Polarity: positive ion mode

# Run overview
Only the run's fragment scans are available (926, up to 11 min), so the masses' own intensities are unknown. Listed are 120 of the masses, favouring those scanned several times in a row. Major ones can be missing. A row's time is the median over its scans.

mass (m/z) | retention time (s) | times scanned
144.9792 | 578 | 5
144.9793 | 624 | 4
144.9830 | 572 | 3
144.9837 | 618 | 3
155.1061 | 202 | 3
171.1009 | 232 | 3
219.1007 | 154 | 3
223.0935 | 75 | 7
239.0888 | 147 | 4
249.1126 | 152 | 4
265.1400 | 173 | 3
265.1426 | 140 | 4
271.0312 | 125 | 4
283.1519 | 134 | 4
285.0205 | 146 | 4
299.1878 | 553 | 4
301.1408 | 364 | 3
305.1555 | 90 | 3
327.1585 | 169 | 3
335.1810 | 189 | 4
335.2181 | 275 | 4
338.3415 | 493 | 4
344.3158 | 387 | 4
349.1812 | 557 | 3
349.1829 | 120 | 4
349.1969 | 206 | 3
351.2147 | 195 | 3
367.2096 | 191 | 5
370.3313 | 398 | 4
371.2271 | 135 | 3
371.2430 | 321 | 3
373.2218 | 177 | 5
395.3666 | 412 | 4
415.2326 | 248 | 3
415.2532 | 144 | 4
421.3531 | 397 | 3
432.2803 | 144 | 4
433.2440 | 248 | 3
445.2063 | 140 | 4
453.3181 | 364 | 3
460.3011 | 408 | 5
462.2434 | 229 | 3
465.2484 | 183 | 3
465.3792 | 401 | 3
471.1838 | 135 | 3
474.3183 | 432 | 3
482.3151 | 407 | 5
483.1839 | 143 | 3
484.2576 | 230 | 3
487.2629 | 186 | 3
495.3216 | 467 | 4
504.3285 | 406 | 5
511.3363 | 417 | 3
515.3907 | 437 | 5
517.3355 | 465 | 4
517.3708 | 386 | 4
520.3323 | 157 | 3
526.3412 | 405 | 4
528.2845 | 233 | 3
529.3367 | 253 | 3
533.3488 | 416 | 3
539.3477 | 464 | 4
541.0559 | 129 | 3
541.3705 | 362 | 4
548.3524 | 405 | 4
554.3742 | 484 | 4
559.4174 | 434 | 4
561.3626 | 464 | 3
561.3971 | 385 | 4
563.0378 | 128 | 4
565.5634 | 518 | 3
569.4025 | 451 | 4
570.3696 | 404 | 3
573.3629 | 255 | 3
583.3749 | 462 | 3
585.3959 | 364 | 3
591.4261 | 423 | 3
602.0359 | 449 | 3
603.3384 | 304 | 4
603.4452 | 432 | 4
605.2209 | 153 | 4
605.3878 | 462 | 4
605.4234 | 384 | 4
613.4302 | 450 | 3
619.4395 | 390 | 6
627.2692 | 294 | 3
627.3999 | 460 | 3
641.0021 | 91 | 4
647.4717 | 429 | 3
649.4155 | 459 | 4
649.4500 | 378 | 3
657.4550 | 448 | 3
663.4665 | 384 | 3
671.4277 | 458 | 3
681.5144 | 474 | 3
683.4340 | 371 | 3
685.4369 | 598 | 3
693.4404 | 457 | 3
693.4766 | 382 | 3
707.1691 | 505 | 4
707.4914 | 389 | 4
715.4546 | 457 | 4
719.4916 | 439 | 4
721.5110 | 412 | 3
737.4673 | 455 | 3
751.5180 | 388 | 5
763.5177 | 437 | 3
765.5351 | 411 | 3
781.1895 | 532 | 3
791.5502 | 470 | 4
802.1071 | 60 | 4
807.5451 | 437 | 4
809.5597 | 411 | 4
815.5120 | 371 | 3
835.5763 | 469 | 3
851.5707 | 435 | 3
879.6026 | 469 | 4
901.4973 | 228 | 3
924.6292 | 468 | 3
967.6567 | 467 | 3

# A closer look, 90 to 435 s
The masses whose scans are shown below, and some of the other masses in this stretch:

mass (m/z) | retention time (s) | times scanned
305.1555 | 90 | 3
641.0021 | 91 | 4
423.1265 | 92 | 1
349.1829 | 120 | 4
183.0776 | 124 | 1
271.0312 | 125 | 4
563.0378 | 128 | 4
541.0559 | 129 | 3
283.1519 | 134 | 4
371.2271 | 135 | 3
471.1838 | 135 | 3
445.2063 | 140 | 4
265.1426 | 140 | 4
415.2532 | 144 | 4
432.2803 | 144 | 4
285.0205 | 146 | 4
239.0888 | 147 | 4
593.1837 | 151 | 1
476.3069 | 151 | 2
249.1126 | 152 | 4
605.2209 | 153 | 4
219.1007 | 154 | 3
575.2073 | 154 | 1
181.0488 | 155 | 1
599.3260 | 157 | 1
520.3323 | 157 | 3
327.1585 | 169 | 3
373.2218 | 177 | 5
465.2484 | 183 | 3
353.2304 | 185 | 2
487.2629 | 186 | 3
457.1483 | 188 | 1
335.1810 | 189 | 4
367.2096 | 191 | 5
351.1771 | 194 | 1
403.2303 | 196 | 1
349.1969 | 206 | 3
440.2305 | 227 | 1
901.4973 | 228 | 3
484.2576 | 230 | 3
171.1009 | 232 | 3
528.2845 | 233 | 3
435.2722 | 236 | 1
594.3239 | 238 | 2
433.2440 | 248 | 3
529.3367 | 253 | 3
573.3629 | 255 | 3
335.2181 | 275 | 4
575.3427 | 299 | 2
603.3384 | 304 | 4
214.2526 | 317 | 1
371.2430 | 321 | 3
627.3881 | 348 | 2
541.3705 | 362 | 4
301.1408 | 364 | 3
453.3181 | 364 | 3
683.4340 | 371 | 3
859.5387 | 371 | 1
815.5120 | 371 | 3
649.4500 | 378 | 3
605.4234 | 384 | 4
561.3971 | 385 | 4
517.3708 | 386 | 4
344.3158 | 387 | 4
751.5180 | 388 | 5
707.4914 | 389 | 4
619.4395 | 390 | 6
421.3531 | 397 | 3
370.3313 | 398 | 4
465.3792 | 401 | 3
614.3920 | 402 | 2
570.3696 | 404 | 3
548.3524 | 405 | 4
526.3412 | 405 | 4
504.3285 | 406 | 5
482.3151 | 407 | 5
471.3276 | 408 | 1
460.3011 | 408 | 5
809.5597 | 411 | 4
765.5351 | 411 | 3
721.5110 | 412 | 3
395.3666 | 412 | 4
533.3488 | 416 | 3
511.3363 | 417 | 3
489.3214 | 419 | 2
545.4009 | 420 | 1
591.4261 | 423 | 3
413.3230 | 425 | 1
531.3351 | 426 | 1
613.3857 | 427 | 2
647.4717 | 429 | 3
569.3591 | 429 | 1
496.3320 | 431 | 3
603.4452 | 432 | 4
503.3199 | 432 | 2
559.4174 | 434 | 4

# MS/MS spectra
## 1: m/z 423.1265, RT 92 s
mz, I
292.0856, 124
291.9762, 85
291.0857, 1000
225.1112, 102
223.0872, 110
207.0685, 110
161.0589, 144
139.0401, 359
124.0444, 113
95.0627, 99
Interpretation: C20H23O10+; most likely C20H22O10 as [M+H]+. No structure assigned. A better scan would help confirm this. Confidence 0.72.
Chance of each structure for C20H22O10 [M+H]+: OCC1OC(Oc2cc(O)c3c(c2)OC(c2ccc(O)c(O)c2)C(O)C3)C(O)C1O, p=0.09 | Oc1ccc(C2Oc3cc(OC4OCC(O)C(O)C4O)cc(O)c3CC2O)cc1O, p=0.08 | Oc1cc(O)c2c(c1)OC(c1ccc(O)c(O)c1)C(OC1OCC(O)C(O)C1O)C2, p=0.03 | none of these, p=0.80
Peaks: 161.0589 C10H9O2+ | 225.1112 C12H17O4+ | 291.0857 C15H15O6+

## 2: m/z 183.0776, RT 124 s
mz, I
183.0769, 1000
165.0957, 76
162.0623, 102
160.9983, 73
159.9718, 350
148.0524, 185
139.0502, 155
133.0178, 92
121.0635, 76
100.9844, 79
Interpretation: Tentative composition C6H16O4P+. A better scan would help confirm this.

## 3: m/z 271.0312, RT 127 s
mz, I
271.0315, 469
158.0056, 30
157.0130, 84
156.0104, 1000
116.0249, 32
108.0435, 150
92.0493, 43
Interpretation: C9H10N4O2S2, seen as [M+H]+. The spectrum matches sulfamethizole, Cc1nnc(NS(=O)(=O)c2ccc(N)cc2)s1 (MSI level 2). (Benzene and substituted derivatives).
Peaks: 92.0493 C6H6N+ (*c1ccc(N)cc1) | 108.0435 C6H6NO+ | 156.0104 C6H6NO2S+ (*S(=O)(=O)c1ccc(N)cc1) | 271.0315 C9H11N4O2S2+ (precursor)

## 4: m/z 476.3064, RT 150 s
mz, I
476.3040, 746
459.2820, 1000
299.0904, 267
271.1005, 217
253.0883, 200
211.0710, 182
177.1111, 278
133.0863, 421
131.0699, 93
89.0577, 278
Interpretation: Tentative composition C20H46NO11+.

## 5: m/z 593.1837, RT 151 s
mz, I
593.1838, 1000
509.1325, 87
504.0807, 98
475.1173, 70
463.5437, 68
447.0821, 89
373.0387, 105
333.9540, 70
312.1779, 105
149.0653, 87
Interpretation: C26H34NaO14+; most likely C26H34O14 as [M+Na]+. No structure assigned. Confidence 0.93. Class: Tannins. Another ion of the same compound would help confirm this.

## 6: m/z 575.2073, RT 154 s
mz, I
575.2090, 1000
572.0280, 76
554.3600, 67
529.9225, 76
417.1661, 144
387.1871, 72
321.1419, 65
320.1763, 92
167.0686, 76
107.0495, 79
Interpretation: Tentative composition C27H36NaO12+. A better scan would help confirm this.

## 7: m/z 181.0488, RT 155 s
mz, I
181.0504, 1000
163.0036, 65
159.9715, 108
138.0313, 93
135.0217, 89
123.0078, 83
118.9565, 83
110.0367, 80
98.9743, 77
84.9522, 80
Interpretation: Tentative composition C9H9O4+. A better scan would help confirm this.

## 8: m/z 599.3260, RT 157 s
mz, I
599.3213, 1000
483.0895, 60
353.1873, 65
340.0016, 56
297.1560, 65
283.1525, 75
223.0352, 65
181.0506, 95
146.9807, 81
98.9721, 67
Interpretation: Tentative composition C25H52NaO14+. Another ion of the same compound would help confirm this.

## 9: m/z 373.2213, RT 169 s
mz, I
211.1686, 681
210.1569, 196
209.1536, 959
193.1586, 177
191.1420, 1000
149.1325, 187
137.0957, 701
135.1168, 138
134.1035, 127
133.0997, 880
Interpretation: C19H33O7+; most likely C19H32O7 as [M+H]+. No structure assigned. Confidence 0.98.
Peaks: 135.1168 C10H15+ | 137.0957 C9H13O+ | 149.1325 C11H17+ | 191.1420 C13H19O+ | 193.1586 C13H21O+ | 209.1536 C13H21O2+ | 211.1686 C13H23O2+

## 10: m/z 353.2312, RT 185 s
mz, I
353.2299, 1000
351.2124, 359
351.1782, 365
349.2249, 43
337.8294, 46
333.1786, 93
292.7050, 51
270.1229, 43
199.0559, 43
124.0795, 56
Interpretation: Tentative composition C20H33O5+. A better scan would help confirm this.

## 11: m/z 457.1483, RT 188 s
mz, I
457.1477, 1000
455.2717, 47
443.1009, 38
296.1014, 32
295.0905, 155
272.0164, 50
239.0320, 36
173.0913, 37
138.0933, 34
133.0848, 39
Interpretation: Tentative composition C22H26NaO9+. Another ion of the same compound would help confirm this.

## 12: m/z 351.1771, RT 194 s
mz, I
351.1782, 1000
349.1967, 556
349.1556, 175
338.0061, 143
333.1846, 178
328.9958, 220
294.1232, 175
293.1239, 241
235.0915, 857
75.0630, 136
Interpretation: Tentative composition C17H28NaO6+. A better scan would help confirm this.

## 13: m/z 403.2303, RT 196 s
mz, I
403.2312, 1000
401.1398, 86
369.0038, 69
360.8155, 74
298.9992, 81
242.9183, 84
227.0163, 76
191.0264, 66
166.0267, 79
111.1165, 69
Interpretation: Tentative composition C24H35O3S+. A better scan would help confirm this.

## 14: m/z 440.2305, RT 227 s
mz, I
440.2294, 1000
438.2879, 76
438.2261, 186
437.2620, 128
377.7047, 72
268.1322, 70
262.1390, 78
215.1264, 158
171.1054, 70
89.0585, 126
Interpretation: Unknown.

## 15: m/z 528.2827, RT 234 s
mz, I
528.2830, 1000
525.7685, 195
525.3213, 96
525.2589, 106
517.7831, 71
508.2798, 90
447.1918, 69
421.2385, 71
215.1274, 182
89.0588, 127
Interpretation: By mass alone: 89.0588 C4H9O2+.

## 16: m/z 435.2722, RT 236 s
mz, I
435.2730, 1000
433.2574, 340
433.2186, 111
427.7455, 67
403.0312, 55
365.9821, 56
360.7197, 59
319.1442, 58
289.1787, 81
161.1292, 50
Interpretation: Tentative composition C25H39O6+. A better scan would help confirm this.

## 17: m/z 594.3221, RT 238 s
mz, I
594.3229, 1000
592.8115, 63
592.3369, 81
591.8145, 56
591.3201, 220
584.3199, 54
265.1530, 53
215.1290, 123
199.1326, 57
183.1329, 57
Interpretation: Tentative composition C24H49N3NaO12+. Another ion of the same compound would help confirm this.

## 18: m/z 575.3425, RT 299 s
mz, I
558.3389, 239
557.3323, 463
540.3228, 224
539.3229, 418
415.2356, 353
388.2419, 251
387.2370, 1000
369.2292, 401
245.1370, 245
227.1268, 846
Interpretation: C29H51O11+; most likely C29H50O11 as [M+H]+. No structure assigned. Confidence 0.93. Class: Glycerolipids.
Peaks: 227.1268 C12H19O4+ | 245.1370 C12H21O5+ | 387.2370 C20H35O7+ | 539.3229 C29H47O9+ (loss of 2 H2O) | 557.3323 C29H49O10+ (loss of H2O) | 558.3389 C29H50O10+•

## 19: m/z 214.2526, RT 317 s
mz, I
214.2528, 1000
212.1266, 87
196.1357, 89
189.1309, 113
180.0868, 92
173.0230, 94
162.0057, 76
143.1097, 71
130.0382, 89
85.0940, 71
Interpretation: Tentative composition C14H32N+.

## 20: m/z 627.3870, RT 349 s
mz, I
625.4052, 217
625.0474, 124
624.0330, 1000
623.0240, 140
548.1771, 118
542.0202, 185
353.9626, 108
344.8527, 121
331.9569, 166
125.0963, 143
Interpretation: Tentative composition C35H56NaO8+. A better scan would help confirm this. Much of the strong signal is not assigned to this ion.

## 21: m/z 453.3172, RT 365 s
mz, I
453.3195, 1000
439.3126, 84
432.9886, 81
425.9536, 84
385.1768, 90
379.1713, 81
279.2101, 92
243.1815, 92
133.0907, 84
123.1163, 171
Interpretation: Tentative composition C24H46NaO6+. A better scan would help confirm this.

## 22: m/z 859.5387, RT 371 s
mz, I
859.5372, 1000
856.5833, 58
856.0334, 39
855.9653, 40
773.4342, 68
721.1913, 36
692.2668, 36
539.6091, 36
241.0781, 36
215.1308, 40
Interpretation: Tentative composition C43H80NaO15+. A better scan would help confirm this.

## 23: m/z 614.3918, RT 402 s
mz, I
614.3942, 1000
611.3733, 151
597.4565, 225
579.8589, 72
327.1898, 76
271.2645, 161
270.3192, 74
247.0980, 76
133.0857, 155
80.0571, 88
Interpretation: By mass alone: 133.0857 C6H13O3+.

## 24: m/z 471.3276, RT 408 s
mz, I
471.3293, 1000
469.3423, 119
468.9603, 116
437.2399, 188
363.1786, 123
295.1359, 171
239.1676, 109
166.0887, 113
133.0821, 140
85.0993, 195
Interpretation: Tentative composition C24H48NaO7+. Another ion of the same compound would help confirm this. Much of the strong signal is not assigned to this ion.

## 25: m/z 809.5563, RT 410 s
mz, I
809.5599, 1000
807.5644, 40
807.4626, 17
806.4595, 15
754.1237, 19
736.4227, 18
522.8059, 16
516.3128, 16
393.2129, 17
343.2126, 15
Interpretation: Tentative composition C43H83KN2O7P+. Another ion of the same compound would help confirm this.

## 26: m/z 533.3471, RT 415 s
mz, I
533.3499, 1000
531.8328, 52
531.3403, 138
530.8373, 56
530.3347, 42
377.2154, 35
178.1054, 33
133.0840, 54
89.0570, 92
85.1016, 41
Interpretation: By mass alone: 85.1016 C6H13+.

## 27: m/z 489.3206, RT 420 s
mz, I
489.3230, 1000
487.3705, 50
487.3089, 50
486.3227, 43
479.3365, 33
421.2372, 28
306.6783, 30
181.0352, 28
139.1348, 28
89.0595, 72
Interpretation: Tentative composition C29H45O6+. The call may need more than this one scan.

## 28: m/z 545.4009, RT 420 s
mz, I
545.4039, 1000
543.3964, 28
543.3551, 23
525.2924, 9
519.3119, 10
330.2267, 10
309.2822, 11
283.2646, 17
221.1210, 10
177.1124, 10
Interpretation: Ion formula C28H58NaO8+; adduct and structure open. Another ion of the same compound would help confirm this.

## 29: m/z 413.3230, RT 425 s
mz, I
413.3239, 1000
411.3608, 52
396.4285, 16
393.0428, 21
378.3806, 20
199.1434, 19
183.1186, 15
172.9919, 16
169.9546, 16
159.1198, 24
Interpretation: Tentative composition C22H46NaO5+. Another ion of the same compound would help confirm this.

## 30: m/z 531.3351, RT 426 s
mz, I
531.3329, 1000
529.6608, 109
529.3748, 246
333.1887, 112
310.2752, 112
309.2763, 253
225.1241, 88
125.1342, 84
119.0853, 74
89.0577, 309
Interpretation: By mass alone: 119.0853 C9H11+.

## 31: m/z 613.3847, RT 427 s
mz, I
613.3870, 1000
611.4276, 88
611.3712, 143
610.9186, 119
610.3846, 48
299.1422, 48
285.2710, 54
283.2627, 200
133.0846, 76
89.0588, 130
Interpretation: By mass alone: 89.0588 C4H9O2+.

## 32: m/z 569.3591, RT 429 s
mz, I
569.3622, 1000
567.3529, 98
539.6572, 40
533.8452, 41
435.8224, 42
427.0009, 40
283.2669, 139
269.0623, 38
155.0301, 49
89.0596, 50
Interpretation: By mass alone: 89.0596 C4H9O2+.

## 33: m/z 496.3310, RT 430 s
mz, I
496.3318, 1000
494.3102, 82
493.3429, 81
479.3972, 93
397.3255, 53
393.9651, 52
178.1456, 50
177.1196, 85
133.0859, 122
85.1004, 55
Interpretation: By mass alone: 133.0859 C6H13O3+, 85.1004 C6H13+.

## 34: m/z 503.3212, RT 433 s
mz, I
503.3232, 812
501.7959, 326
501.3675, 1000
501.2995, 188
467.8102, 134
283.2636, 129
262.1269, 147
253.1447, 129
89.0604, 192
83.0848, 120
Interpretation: By mass alone: 83.0848 C6H11+.

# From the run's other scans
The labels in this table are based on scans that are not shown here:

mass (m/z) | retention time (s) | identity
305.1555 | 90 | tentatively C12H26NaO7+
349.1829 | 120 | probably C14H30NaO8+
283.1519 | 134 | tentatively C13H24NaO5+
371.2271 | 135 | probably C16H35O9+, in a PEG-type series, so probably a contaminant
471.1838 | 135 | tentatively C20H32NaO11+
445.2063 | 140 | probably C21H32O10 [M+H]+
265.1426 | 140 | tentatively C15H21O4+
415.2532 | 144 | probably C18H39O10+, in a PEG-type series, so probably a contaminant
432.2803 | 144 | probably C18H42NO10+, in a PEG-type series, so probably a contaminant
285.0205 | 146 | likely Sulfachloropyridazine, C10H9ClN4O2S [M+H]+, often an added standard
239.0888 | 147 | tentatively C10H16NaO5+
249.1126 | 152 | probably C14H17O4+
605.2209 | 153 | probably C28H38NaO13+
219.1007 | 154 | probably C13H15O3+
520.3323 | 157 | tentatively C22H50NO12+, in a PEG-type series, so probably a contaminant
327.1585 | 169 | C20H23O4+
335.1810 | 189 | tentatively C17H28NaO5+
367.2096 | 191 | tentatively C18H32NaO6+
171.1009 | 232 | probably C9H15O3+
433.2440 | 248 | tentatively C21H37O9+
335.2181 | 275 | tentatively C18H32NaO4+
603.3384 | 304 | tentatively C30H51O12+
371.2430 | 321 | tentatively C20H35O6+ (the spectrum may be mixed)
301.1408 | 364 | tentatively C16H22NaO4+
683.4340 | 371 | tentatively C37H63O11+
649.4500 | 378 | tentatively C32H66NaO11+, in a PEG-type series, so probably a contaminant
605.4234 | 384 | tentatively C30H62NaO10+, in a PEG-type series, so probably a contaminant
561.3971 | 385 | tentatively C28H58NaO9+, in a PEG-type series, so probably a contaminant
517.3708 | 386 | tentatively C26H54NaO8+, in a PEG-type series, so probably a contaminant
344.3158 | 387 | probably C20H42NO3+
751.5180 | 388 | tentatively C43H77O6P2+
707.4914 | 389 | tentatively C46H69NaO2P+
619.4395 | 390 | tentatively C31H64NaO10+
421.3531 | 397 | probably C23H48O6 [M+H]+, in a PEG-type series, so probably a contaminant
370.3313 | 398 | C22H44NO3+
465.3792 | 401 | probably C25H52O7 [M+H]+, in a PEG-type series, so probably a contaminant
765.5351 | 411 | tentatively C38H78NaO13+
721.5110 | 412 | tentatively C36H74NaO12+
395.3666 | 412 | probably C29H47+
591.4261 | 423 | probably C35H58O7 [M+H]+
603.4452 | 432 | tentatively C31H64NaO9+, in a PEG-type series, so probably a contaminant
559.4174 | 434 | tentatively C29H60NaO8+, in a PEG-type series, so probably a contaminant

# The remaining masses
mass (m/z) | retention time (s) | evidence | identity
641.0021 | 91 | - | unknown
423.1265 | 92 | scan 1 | probably C20H22O10 [M+H]+
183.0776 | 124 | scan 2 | tentatively C6H16O4P+
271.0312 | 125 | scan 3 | putatively sulfamethizole, C9H10N4O2S2 [M+H]+, often an added standard
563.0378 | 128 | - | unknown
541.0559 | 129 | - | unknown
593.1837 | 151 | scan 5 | probably C26H34O14 [M+Na]+
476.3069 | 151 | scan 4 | tentatively C20H46NO11+, in a PEG-type series, so probably a contaminant
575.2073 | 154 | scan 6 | tentatively C27H36NaO12+
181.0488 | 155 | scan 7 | tentatively C9H9O4+
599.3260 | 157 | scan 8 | tentatively C25H52NaO14+
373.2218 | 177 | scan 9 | probably C19H32O7 [M+H]+
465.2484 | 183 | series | likely an ethoxylated polymer, in a series 44.026 Da apart in neutral mass
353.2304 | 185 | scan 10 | tentatively C20H33O5+
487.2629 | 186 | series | likely an ethoxylated polymer, in a series 44.026 Da apart in neutral mass
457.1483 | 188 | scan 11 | tentatively C22H26NaO9+
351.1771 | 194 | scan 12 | tentatively C17H28NaO6+
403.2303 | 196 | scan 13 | tentatively C24H35O3S+
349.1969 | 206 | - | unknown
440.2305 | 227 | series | likely an ethoxylated polymer, in a series 44.026 Da apart in neutral mass
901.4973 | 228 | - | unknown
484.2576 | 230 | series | likely an ethoxylated polymer, in a series 44.026 Da apart in neutral mass
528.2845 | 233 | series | likely an ethoxylated polymer, in a series 44.026 Da apart in neutral mass
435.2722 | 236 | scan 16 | tentatively C25H39O6+
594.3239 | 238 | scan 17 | tentatively C24H49N3NaO12+
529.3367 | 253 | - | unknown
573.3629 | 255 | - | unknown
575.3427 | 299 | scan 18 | probably C29H50O11 [M+H]+
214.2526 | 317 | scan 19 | tentatively C14H32N+
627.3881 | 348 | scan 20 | tentatively C35H56NaO8+ (the spectrum may be mixed)
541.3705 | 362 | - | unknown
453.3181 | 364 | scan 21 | tentatively C24H46NaO6+
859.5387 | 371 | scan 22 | tentatively C43H80NaO15+
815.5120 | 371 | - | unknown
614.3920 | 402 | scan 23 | unknown
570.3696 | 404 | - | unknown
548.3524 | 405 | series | likely an ethoxylated polymer, in a series 44.026 Da apart in neutral mass
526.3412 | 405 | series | likely an ethoxylated polymer, in a series 44.026 Da apart in neutral mass
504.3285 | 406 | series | likely an ethoxylated polymer, in a series 44.026 Da apart in neutral mass
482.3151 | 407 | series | likely an ethoxylated polymer, in a series 44.026 Da apart in neutral mass
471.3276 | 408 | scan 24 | tentatively C24H48NaO7+ (the spectrum may be mixed)
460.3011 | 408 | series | likely an ethoxylated polymer, in a series 44.026 Da apart in neutral mass
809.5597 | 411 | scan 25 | tentatively C43H83KN2O7P+
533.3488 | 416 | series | likely an ethoxylated polymer, in a series 44.026 Da apart in neutral mass
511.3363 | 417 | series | likely an ethoxylated polymer, in a series 44.026 Da apart in neutral mass
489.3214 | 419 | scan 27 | tentatively C29H45O6+, in a PEG-type series, so probably a contaminant
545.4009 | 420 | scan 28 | probably C28H58NaO8+
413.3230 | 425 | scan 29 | tentatively C22H46NaO5+
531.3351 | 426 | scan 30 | unknown
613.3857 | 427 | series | likely an ethoxylated polymer, in a series 44.026 Da apart in neutral mass
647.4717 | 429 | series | likely an ethoxylated polymer, in a series 44.026 Da apart in neutral mass
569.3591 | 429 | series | likely an ethoxylated polymer, in a series 44.026 Da apart in neutral mass
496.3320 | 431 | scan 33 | unknown
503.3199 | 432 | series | likely an ethoxylated polymer, in a series 44.026 Da apart in neutral mass